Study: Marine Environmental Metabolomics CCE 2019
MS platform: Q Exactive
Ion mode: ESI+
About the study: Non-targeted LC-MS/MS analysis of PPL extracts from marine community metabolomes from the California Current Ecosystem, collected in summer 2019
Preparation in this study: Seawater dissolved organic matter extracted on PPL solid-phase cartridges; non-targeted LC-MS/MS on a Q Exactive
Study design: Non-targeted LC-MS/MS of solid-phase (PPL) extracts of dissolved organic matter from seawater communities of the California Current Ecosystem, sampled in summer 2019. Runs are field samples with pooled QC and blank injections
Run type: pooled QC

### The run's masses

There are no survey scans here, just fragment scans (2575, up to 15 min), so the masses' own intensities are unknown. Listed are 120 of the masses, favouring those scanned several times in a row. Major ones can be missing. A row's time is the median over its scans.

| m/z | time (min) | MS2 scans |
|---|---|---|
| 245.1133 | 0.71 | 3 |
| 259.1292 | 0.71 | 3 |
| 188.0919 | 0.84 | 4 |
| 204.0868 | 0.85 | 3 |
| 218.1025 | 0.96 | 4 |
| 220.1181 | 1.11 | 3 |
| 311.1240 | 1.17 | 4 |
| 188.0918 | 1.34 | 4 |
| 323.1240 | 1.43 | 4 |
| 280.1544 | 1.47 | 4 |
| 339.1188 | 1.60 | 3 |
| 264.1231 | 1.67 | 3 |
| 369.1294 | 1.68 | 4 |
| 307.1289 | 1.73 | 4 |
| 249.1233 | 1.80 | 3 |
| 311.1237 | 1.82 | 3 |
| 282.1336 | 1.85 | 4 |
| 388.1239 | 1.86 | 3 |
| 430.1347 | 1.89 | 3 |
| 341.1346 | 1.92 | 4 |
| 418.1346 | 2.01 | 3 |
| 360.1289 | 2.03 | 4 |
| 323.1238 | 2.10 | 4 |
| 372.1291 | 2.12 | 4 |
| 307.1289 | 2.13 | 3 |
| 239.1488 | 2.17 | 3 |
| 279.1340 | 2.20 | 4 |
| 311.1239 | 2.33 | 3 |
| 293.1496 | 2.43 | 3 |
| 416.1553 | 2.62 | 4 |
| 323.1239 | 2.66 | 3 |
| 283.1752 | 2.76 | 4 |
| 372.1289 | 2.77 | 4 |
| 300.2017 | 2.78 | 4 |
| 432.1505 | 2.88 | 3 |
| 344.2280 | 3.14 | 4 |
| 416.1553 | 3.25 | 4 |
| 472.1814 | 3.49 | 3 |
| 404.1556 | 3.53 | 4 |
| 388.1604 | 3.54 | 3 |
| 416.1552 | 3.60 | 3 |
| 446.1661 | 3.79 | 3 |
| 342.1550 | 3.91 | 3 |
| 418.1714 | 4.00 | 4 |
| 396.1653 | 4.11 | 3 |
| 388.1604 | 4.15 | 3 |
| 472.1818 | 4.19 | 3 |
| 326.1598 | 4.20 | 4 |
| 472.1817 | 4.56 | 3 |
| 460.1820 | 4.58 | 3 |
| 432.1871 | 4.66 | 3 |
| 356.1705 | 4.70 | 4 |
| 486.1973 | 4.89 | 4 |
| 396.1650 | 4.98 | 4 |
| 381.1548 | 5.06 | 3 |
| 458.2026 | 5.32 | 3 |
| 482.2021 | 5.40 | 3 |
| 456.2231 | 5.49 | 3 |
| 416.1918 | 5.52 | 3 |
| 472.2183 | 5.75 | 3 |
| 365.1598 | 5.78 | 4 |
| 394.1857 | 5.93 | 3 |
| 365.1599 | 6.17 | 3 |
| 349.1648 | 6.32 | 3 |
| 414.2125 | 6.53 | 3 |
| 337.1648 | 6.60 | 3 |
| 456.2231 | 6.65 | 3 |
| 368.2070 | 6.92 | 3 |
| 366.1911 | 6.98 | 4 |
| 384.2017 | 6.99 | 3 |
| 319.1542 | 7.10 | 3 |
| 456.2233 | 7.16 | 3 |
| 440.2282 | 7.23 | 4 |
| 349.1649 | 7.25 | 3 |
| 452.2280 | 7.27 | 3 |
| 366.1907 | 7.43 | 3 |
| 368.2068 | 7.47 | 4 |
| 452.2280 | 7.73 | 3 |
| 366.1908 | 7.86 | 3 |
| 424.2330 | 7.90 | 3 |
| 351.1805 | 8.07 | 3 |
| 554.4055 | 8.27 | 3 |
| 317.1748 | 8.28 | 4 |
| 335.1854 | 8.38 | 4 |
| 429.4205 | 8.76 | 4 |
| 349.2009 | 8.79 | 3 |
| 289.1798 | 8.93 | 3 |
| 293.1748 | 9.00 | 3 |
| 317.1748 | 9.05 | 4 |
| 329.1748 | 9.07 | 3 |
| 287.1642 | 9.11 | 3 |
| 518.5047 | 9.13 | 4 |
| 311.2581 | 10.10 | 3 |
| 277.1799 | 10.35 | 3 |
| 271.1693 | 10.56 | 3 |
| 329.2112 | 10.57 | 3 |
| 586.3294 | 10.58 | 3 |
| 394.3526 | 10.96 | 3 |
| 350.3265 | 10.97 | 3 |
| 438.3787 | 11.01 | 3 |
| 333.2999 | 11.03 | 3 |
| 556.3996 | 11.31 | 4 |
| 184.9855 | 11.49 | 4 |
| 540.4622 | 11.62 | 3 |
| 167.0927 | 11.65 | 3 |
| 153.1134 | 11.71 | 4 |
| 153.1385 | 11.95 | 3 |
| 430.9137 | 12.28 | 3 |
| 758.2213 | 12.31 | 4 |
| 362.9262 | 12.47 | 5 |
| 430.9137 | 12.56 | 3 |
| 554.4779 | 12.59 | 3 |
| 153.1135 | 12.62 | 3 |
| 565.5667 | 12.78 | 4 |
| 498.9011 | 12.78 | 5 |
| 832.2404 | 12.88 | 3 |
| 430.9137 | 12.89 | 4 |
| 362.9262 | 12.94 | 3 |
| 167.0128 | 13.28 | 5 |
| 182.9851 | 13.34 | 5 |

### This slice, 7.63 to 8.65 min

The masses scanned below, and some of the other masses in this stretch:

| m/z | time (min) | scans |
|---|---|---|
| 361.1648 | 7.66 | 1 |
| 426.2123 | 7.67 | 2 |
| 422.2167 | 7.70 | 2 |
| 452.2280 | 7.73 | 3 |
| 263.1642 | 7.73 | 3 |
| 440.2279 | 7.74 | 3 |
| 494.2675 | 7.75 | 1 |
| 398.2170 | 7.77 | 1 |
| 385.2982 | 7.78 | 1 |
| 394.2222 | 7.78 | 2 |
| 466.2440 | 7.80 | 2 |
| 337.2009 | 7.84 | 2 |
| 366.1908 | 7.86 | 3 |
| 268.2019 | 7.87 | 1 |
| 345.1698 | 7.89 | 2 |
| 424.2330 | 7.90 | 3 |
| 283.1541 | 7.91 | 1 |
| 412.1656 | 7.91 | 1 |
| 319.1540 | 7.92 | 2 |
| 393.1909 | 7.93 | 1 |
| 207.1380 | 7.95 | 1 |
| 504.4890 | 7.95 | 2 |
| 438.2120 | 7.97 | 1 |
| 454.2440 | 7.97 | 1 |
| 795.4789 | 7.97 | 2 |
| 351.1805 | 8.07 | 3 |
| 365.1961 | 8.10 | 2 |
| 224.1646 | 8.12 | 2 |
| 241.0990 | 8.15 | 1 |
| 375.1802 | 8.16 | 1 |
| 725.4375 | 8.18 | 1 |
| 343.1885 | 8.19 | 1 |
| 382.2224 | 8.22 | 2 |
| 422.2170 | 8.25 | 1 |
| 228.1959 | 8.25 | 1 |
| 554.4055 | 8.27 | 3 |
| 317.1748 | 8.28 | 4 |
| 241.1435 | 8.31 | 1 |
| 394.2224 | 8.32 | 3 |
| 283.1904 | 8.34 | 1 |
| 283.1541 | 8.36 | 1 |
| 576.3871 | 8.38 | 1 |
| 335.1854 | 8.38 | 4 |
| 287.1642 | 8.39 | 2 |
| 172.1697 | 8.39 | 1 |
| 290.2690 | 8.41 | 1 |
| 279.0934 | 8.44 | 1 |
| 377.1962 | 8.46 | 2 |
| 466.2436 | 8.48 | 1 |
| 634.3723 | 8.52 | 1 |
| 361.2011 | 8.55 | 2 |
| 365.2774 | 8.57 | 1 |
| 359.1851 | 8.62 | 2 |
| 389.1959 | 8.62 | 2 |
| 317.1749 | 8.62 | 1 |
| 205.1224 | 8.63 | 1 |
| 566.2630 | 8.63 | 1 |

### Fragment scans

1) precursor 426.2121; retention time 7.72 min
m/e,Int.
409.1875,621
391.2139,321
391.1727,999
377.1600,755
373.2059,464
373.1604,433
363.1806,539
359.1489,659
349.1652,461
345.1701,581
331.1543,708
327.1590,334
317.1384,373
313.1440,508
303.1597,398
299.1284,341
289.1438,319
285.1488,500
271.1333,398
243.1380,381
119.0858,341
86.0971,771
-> Composition C21H32NO8+; not identified further. (p = 1.00).
Peak formulas, by exact mass:
409.1875 C21H29O8+ (loss of NH3)
377.1600 C20H25O7+
363.1806 C20H27O6+ (loss of CH5NO2)
359.1489 C20H23O6+
349.1652 C19H25O6+ (loss of C2H7NO2)
345.1701 C20H25O5+
331.1543 C19H23O5+
327.1590 C20H23O4+
317.1384 C18H21O5+
313.1440 C19H21O4+
303.1597 C18H23O4+ (loss of C3H9NO4)
299.1284 C18H19O4+
289.1438 C17H21O4+ (loss of C4H11NO4)
285.1488 C18H21O3+
243.1380 C16H19O2+ (loss of C5H13NO6)
119.0858 C9H11+

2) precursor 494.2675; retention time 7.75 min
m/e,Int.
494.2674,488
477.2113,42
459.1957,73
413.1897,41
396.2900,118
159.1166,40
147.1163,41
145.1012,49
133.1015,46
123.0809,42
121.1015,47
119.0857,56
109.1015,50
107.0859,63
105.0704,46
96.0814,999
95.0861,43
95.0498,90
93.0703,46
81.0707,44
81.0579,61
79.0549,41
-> Ranked ion formulas (unconfirmed): C26H41NO6P+ 0.61. The first would be C26H40NO6P as [M+H]+. Under C26H41NO6P+: assigned ions: 413.1897 C24H30O4P+, 396.2900 C26H38NO2+, 159.1166 C12H15+, 123.0809 C8H11O+, 121.1015 C9H13+, 119.0857 C9H11+, 109.1015 C8H13+, 107.0859 C8H11+, 105.0704 C8H9+, 96.0814 C6H10N+, 95.0861 C7H11+, 95.0498 C6H7O+, 93.0703 C7H9+, 81.0707 C6H9+, 79.0549 C6H7+. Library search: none.

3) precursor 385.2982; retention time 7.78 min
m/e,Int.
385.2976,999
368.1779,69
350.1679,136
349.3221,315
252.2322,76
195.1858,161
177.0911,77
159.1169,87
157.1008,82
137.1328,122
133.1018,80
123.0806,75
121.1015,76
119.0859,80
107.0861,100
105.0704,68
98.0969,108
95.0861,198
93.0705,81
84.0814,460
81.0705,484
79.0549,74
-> Losses from the precursor: HCl to 349.3221. Fragments with one fitting formula: 159.1169 C12H15+, 137.1328 C10H17+, 123.0806 C8H11O+, 121.1015 C9H13+, 119.0859 C9H11+, 107.0861 C8H11+, 105.0704 C8H9+, 98.0969 C6H12N+, 95.0861 C7H11+, 93.0705 C7H9+, 84.0814 C5H10N+, 81.0705 C6H9+, 79.0549 C6H7+. Often a marker: 84.0814 (lysine or pipecolate immonium); isomers are possible. No formula scored well. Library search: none.

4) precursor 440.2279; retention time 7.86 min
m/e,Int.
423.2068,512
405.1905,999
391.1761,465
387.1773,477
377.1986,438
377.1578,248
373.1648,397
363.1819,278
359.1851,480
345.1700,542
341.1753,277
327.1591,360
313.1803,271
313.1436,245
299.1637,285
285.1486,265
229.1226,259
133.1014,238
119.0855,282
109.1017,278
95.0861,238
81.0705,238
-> Ion C22H34NO8+, likely [M+NH4]+ of C22H30O8; structure open. (p = 0.96).
Peak formulas, by exact mass:
391.1761 C21H27O7+
373.1648 C21H25O6+
363.1819 C20H27O6+ (loss of C2H7NO2)
345.1700 C20H25O5+
341.1753 C21H25O4+
327.1591 C20H23O4+
313.1803 C20H25O3+
313.1436 C19H21O4+
229.1226 C15H17O2+
119.0855 C9H11+
109.1017 C8H13+
95.0861 C7H11+
81.0705 C6H9+

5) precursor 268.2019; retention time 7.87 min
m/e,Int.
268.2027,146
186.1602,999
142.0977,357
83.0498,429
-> Ion formula probably C14H26N3O2+. (p = 0.88).
Peak formulas, by exact mass:
268.2027 C14H26N3O2+ precursor
186.1602 C9H20N3O+ (loss of C5H6O)
142.0977 C6H12N3O+ (loss of C8H14O)
83.0498 C5H7O+ (loss of C9H19N3O)

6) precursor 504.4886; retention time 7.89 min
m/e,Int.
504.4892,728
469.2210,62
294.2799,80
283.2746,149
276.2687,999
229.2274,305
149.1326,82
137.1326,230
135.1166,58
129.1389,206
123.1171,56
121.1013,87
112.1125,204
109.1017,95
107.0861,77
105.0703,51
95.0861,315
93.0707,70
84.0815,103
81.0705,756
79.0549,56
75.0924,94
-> Ion formula probably C32H62N3O+. This ion alone may not settle the call. (p = 0.64).
Peak formulas, by exact mass:
504.4892 C32H62N3O+ precursor
294.2799 C19H36NO+
283.2746 C17H35N2O+
276.2687 C19H34N+
229.2274 C13H29N2O+
149.1326 C11H17+
137.1326 C10H17+
135.1166 C10H15+
129.1389 C7H17N2+
123.1171 C9H15+
121.1013 C9H13+
112.1125 C7H14N+
109.1017 C8H13+
107.0861 C8H11+
105.0703 C8H9+
95.0861 C7H11+
93.0707 C7H9+
84.0815 C5H10N+
81.0705 C6H9+
79.0549 C6H7+
75.0924 C3H11N2+

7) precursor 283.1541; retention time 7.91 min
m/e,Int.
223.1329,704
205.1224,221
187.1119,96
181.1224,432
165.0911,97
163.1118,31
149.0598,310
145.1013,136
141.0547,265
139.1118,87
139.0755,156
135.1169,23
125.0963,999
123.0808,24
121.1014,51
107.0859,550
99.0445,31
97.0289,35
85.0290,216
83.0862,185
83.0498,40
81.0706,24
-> Ion C15H23O5+, likely [M+H]+ of C15H22O5; structure open. (p = 0.89).
Peak formulas, by exact mass:
223.1329 C13H19O3+ (loss of C2H4O2)
205.1224 C13H17O2+ (loss of C2H6O3)
187.1119 C13H15O+
181.1224 C11H17O2+ (loss of C4H6O3)
165.0911 C10H13O2+ (loss of C5H10O3)
149.0598 C9H9O2+ (loss of C6H14O3)
141.0547 C7H9O3+ (loss of C8H14O2)
139.1118 C9H15O+ (loss of C6H8O4)
139.0755 C8H11O2+ (loss of C7H12O3)
125.0963 C8H13O+ (loss of C7H10O4)
121.1014 C9H13+ (loss of C6H10O5)
107.0859 C8H11+ (loss of C7H12O5)
85.0290 C4H5O2+ (loss of C11H18O3)
83.0862 C6H11+
83.0498 C5H7O+

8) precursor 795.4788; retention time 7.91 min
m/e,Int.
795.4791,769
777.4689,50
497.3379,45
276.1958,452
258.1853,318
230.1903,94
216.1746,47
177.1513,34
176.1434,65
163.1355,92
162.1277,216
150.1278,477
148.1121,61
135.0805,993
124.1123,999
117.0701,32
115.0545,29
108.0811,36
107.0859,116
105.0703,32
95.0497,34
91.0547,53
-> Fragments with one fitting formula: 162.1277 C11H16N+, 150.1278 C10H16N+, 148.1121 C10H14N+, 135.0805 C9H11O+, 124.1123 C8H14N+, 107.0859 C8H11+, 91.0547 C7H7+. No formula scored well. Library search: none.

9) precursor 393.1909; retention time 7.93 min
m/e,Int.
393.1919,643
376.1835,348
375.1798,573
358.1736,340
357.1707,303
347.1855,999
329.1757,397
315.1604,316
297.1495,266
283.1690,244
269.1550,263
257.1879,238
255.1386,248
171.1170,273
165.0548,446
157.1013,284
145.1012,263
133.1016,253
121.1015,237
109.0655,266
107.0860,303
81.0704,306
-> Ion C21H29O7+, likely [M+H]+ of C21H28O7; structure open. (p = 0.73).
Peak formulas, by exact mass:
393.1919 C21H29O7+ precursor
357.1707 C21H25O5+ (loss of 2 H2O)
347.1855 C20H27O5+ (loss of CH2O2)
329.1757 C20H25O4+ (loss of CH2O2 + H2O)
315.1604 C19H23O4+ (loss of C2H6O3)
297.1495 C19H21O3+
269.1550 C18H21O2+ (loss of C3H8O5)
255.1386 C17H19O2+ (loss of C4H10O5)
171.1170 C13H15+
165.0548 C9H9O3+
157.1013 C12H13+
121.1015 C9H13+
109.0655 C7H9O+
107.0860 C8H11+
81.0704 C6H9+

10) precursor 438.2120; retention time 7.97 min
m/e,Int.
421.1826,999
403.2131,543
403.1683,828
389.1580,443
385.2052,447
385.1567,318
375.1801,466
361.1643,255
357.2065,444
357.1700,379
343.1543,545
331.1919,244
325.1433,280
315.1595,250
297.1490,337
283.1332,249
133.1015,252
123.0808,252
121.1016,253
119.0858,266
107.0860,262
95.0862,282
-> Ion C22H32NO8+, likely [M+NH4]+ of C22H28O8; structure open. (p = 0.91).
Peak formulas, by exact mass:
357.1700 C21H25O5+
343.1543 C20H23O5+
331.1919 C20H27O4+ (loss of C2H5NO4)
325.1433 C20H21O4+
315.1595 C19H23O4+ (loss of C3H9NO4)
297.1490 C19H21O3+
123.0808 C8H11O+
121.1016 C9H13+
119.0858 C9H11+
107.0860 C8H11+
95.0862 C7H11+

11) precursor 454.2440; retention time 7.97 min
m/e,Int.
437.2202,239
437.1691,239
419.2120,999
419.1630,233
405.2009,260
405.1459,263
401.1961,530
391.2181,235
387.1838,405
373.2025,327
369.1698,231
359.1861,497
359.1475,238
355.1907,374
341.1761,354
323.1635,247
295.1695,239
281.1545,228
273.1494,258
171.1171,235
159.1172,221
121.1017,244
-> Ion C23H36NO8+, likely [M+NH4]+ of C23H32O8; structure open. (p = 0.96).
Peak formulas, by exact mass:
401.1961 C23H29O6+ (loss of 2 H2O + NH3)
373.2025 C22H29O5+
369.1698 C22H25O5+
359.1861 C21H27O5+
355.1907 C22H27O4+
341.1761 C21H25O4+
295.1695 C20H23O2+
273.1494 C17H21O3+ (loss of C6H15NO5)
171.1171 C13H15+
159.1172 C12H15+
121.1017 C9H13+

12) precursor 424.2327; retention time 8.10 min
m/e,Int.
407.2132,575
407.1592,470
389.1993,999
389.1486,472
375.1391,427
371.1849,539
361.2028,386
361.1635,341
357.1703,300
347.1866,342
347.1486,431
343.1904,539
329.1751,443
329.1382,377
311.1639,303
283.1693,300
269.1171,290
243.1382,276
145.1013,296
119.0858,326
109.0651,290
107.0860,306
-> Ion C22H34NO7+, likely [M+NH4]+ of C22H30O7; structure open. (p = 0.92).
Peak formulas, by exact mass:
361.2028 C21H29O5+ (loss of CH5NO2)
357.1703 C21H25O5+
347.1866 C20H27O5+ (loss of C2H7NO2)
343.1904 C21H27O4+
329.1751 C20H25O4+
329.1382 C19H21O5+
283.1693 C19H23O2+
243.1382 C16H19O2+ (loss of C6H15NO5)
119.0858 C9H11+
109.0651 C7H9O+
107.0860 C8H11+

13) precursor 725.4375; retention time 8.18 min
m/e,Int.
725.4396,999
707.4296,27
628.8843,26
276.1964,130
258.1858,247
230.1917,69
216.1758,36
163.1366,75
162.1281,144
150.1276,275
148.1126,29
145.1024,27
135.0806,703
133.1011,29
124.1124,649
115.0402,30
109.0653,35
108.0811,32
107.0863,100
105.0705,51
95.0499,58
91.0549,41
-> Ranked ion formulas (unconfirmed): C41H61N2O9+ 0.55. The first would be C41H60N2O9 as [M+H]+. Under C41H61N2O9+: assigned product ions: 276.1964 C17H26NO2+, 258.1858 C17H24NO+, 230.1917 C16H24N+, 216.1758 C15H22N+, 162.1281 C11H16N+, 150.1276 C10H16N+, 148.1126 C10H14N+, 135.0806 C9H11O+, 124.1124 C8H14N+, 115.0402 C5H7O3+, 109.0653 C7H9O+, 108.0811 C7H10N+, 107.0863 C8H11+, 105.0705 C8H9+, 95.0499 C6H7O+, 91.0549 C7H7+. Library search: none.

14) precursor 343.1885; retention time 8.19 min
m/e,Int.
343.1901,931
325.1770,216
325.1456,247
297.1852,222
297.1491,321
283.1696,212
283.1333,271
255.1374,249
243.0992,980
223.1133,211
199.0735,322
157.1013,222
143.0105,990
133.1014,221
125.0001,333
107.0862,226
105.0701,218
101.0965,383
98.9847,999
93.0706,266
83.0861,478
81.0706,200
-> [M+H]+ of C14H31O7P; a weak lead is bis(2-butoxyethyl) 2-hydroxyethyl phosphate, CCCCOCCOP(=O)(OCCO)OCCOCCCC or something close to it. (p = 0.51).
Structure candidates for C14H31O7P [M+H]+, most likely first:
0.23 bis(2-butoxyethyl) 2-hydroxyethyl phosphate, CCCCOCCOP(=O)(OCCO)OCCOCCCC
0.77 other
Peak formulas, by exact mass:
343.1901 C14H32O7P+ precursor
255.1374 C10H24O5P+ (loss of C4H8O2)
243.0992 C8H20O6P+ (loss of C6H12O)
199.0735 C6H16O5P+ (loss of C8H16O2)
157.1013 C12H13+
143.0105 C2H8O5P+
125.0001 C2H6O4P+
107.0862 C8H11+
105.0701 C8H9+
101.0965 C6H13O+
98.9847 H4O4P+
93.0706 C7H9+
83.0861 C6H11+
81.0706 C6H9+

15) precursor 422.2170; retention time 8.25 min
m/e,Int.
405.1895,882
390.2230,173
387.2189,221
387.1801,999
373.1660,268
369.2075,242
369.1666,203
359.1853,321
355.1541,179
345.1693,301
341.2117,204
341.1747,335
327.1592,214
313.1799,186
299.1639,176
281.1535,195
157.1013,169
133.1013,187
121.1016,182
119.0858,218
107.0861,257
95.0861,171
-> Ion C22H32NO7+, likely [M+NH4]+ of C22H28O7; structure open. (p = 0.92).
Peak formulas, by exact mass:
373.1660 C21H25O6+
359.1853 C21H27O5+ (loss of CH5NO2)
355.1541 C21H23O5+
341.1747 C21H25O4+
327.1592 C20H23O4+
313.1799 C20H25O3+ (loss of C2H7NO4)
157.1013 C12H13+
121.1016 C9H13+
119.0858 C9H11+
107.0861 C8H11+
95.0861 C7H11+

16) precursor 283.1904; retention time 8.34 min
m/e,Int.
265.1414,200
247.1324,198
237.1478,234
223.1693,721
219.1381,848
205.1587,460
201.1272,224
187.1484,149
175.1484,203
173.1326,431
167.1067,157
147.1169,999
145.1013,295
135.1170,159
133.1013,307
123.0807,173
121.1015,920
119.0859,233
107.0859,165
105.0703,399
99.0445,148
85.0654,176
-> Ion C16H27O4+, likely [M+H]+ of C16H26O4; structure open. (p = 0.81).
Peak formulas, by exact mass:
223.1693 C14H23O2+ (loss of C2H4O2)
219.1381 C14H19O2+
205.1587 C14H21O+ (loss of C2H6O3)
201.1272 C14H17O+
187.1484 C14H19+
175.1484 C13H19+ (loss of C3H8O4)
173.1326 C13H17+
167.1067 C10H15O2+ (loss of C6H12O2)
147.1169 C11H15+ (loss of C5H12O4)
135.1170 C10H15+ (loss of C6H12O4)
123.0807 C8H11O+ (loss of C8H16O3)
121.1015 C9H13+ (loss of C7H14O4)
119.0859 C9H11+ (loss of C7H16O4)
107.0859 C8H11+ (loss of C8H16O4)
105.0703 C8H9+ (loss of C8H18O4)
99.0445 C5H7O2+ (loss of C11H20O2)
85.0654 C5H9O+ (loss of C11H18O3)

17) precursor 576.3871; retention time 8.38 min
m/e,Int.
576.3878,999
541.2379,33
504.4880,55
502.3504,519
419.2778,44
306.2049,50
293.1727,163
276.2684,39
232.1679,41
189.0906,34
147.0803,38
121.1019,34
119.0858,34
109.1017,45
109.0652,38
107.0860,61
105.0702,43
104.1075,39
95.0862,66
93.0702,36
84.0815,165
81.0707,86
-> Ion C31H55NNaO7+, likely [M+Na]+ of C31H55NO7; structure open. This scan alone may not settle the call. (p = 0.83).
Peak formulas, by exact mass:
576.3878 C31H55NNaO7+ precursor
502.3504 C28H49NNaO5+ (loss of C3H6O2)
419.2778 C23H40NaO5+ (loss of C8H15NO2)
306.2049 C16H29NNaO3+
293.1727 C15H26NaO4+
232.1679 C13H23NNaO+
147.0803 C10H11O+
121.1019 C9H13+
119.0858 C9H11+
109.1017 C8H13+
109.0652 C7H9O+
107.0860 C8H11+
105.0702 C8H9+
104.1075 C5H14NO+
95.0862 C7H11+
93.0702 C7H9+
84.0815 C5H10N+
81.0707 C6H9+

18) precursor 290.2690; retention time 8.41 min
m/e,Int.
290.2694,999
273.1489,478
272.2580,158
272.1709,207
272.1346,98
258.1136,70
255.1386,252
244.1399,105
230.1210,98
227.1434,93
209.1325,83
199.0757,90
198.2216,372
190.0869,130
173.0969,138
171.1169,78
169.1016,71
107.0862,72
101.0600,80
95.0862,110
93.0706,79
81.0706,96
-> Ion C16H36NO3+, likely [M+H]+ of C16H35NO3; structure open.

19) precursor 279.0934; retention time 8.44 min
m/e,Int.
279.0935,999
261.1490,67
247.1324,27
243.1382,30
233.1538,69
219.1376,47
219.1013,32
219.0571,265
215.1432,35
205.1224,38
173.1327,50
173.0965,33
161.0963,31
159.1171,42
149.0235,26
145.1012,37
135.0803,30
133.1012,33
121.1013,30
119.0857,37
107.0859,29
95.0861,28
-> Composition C18H16OP+; not identified further.

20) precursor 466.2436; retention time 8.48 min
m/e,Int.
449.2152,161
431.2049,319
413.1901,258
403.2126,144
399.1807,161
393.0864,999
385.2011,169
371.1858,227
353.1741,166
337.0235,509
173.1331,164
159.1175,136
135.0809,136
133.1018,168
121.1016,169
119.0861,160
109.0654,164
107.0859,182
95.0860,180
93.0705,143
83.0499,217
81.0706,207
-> Ion C24H36NO8+, likely [M+NH4]+ of C24H32O8; structure open. (p = 0.92).
Peak formulas, by exact mass:
403.2126 C23H31O6+ (loss of CH5NO2)
399.1807 C23H27O6+
385.2011 C23H29O5+
371.1858 C22H27O5+
173.1331 C13H17+
159.1175 C12H15+
135.0809 C9H11O+
121.1016 C9H13+
119.0861 C9H11+
109.0654 C7H9O+
107.0859 C8H11+
95.0860 C7H11+
93.0705 C7H9+
83.0499 C5H7O+
81.0706 C6H9+

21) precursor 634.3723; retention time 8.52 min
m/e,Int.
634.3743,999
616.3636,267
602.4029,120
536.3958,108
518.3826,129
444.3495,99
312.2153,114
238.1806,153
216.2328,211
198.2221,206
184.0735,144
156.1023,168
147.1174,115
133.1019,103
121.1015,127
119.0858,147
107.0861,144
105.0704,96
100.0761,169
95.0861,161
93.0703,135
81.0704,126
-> Losses from the precursor: H2O to 616.3636, H3PO4 to 536.3958. Fragments with one fitting formula: 156.1023 C8H14NO2+, 147.1174 C11H15+, 121.1015 C9H13+, 119.0858 C9H11+, 107.0861 C8H11+, 105.0704 C8H9+, 100.0761 C5H10NO+, 95.0861 C7H11+, 93.0703 C7H9+, 81.0704 C6H9+. No formula scored well. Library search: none.

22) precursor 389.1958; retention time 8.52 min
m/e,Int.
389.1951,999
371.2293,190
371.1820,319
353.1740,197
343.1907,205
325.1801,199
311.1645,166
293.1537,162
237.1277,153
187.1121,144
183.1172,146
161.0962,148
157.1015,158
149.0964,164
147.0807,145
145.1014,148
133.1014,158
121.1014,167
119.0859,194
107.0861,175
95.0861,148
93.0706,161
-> Ion C22H29O6+, likely [M+H]+ of C22H28O6; structure open. (p = 0.85).
Structure candidates, most likely first:
0.16 Quassin, COC1=CC(C)C2CC3OC(=O)CC4C(C)=C(OC)C(=O)C(C2(C)C1=O)C34C as [M+H]+
0.08 COC1=CC(C)C2CC3OC(=O)C=C4C(C)C5OCOC5C(C43C)C2(C)C1=O as [M+H]+
0.03 COC1=C(C)C2(O)CC(=O)OC3CC4C(C)CC(O)C(=O)C4(C)C(C)(C1=O)C32C as [M+H-H2O]+
0.73 other
Peak formulas, by exact mass:
389.1951 C22H29O6+ precursor
343.1907 C21H27O4+ (loss of CH2O2)
325.1801 C21H25O3+ (loss of CH2O2 + H2O)
311.1645 C20H23O3+ (loss of C2H6O3)
293.1537 C20H21O2+
237.1277 C17H17O+ (loss of C5H12O5)
187.1121 C13H15O+
183.1172 C14H15+
161.0962 C11H13O+
157.1015 C12H13+
149.0964 C10H13O+
147.0807 C10H11O+
121.1014 C9H13+
119.0859 C9H11+
107.0861 C8H11+
95.0861 C7H11+
93.0706 C7H9+

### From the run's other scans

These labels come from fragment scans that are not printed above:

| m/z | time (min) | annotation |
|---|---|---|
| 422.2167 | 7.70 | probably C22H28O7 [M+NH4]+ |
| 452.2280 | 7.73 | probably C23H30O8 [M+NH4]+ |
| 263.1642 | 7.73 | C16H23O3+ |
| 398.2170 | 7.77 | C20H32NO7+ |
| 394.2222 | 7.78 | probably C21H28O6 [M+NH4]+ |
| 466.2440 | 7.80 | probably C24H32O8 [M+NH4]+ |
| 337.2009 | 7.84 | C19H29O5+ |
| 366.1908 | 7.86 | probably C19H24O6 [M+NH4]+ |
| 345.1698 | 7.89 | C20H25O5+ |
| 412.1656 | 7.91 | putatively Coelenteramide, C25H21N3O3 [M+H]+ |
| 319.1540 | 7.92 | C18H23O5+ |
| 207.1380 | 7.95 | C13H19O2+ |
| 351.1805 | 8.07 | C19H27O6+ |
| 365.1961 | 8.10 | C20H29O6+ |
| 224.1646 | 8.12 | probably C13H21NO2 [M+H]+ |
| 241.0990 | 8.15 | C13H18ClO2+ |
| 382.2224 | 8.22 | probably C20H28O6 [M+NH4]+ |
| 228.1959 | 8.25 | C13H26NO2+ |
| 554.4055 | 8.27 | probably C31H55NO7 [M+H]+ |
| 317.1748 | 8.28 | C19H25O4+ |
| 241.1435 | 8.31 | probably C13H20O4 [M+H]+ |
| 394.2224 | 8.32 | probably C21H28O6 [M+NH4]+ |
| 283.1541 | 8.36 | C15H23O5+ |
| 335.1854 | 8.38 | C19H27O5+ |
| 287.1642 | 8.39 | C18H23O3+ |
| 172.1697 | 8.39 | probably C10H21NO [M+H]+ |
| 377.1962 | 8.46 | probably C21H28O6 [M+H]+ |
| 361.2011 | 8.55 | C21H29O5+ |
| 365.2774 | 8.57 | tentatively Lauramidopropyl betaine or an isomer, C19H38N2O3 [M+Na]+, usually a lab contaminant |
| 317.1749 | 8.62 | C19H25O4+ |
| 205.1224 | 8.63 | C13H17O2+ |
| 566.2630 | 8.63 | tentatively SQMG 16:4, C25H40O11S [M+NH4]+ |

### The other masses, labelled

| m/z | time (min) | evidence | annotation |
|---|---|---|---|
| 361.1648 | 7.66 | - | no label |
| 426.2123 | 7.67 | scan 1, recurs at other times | C21H32NO8+ (perhaps background, or a peak's tail) |
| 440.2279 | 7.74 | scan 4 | probably C22H30O8 [M+NH4]+ |
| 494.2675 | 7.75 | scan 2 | no label |
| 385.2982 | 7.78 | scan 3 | no label |
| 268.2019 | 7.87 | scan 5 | tentatively C14H26N3O2+ |
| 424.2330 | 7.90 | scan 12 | probably C22H30O7 [M+NH4]+ |
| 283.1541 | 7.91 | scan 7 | probably C15H22O5 [M+H]+ |
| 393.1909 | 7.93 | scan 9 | probably C21H28O7 [M+H]+ |
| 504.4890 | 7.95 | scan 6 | tentatively C32H62N3O+ |
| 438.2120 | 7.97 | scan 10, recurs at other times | probably C22H28O8 [M+NH4]+ (perhaps background, or a peak's tail) |
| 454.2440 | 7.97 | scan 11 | probably C23H32O8 [M+NH4]+ |
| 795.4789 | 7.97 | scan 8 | no label |
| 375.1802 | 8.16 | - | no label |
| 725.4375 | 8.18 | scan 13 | no label |
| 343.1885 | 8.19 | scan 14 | tentatively bis(2-butoxyethyl) 2-hydroxyethyl phosphate or an isomer, C14H31O7P [M+H]+, usually a lab contaminant |
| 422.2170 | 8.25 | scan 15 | probably C22H28O7 [M+NH4]+ |
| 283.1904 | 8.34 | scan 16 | probably C16H26O4 [M+H]+ |
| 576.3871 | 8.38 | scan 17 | probably C31H55NO7 [M+Na]+ |
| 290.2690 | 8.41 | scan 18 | probably C16H35NO3 [M+H]+ |
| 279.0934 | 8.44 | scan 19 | probably C18H16OP+ |
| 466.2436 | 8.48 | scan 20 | probably C24H32O8 [M+NH4]+ |
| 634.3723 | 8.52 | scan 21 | no label |
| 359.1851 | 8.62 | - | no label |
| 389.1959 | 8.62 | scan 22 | probably C22H28O6 [M+H]+ |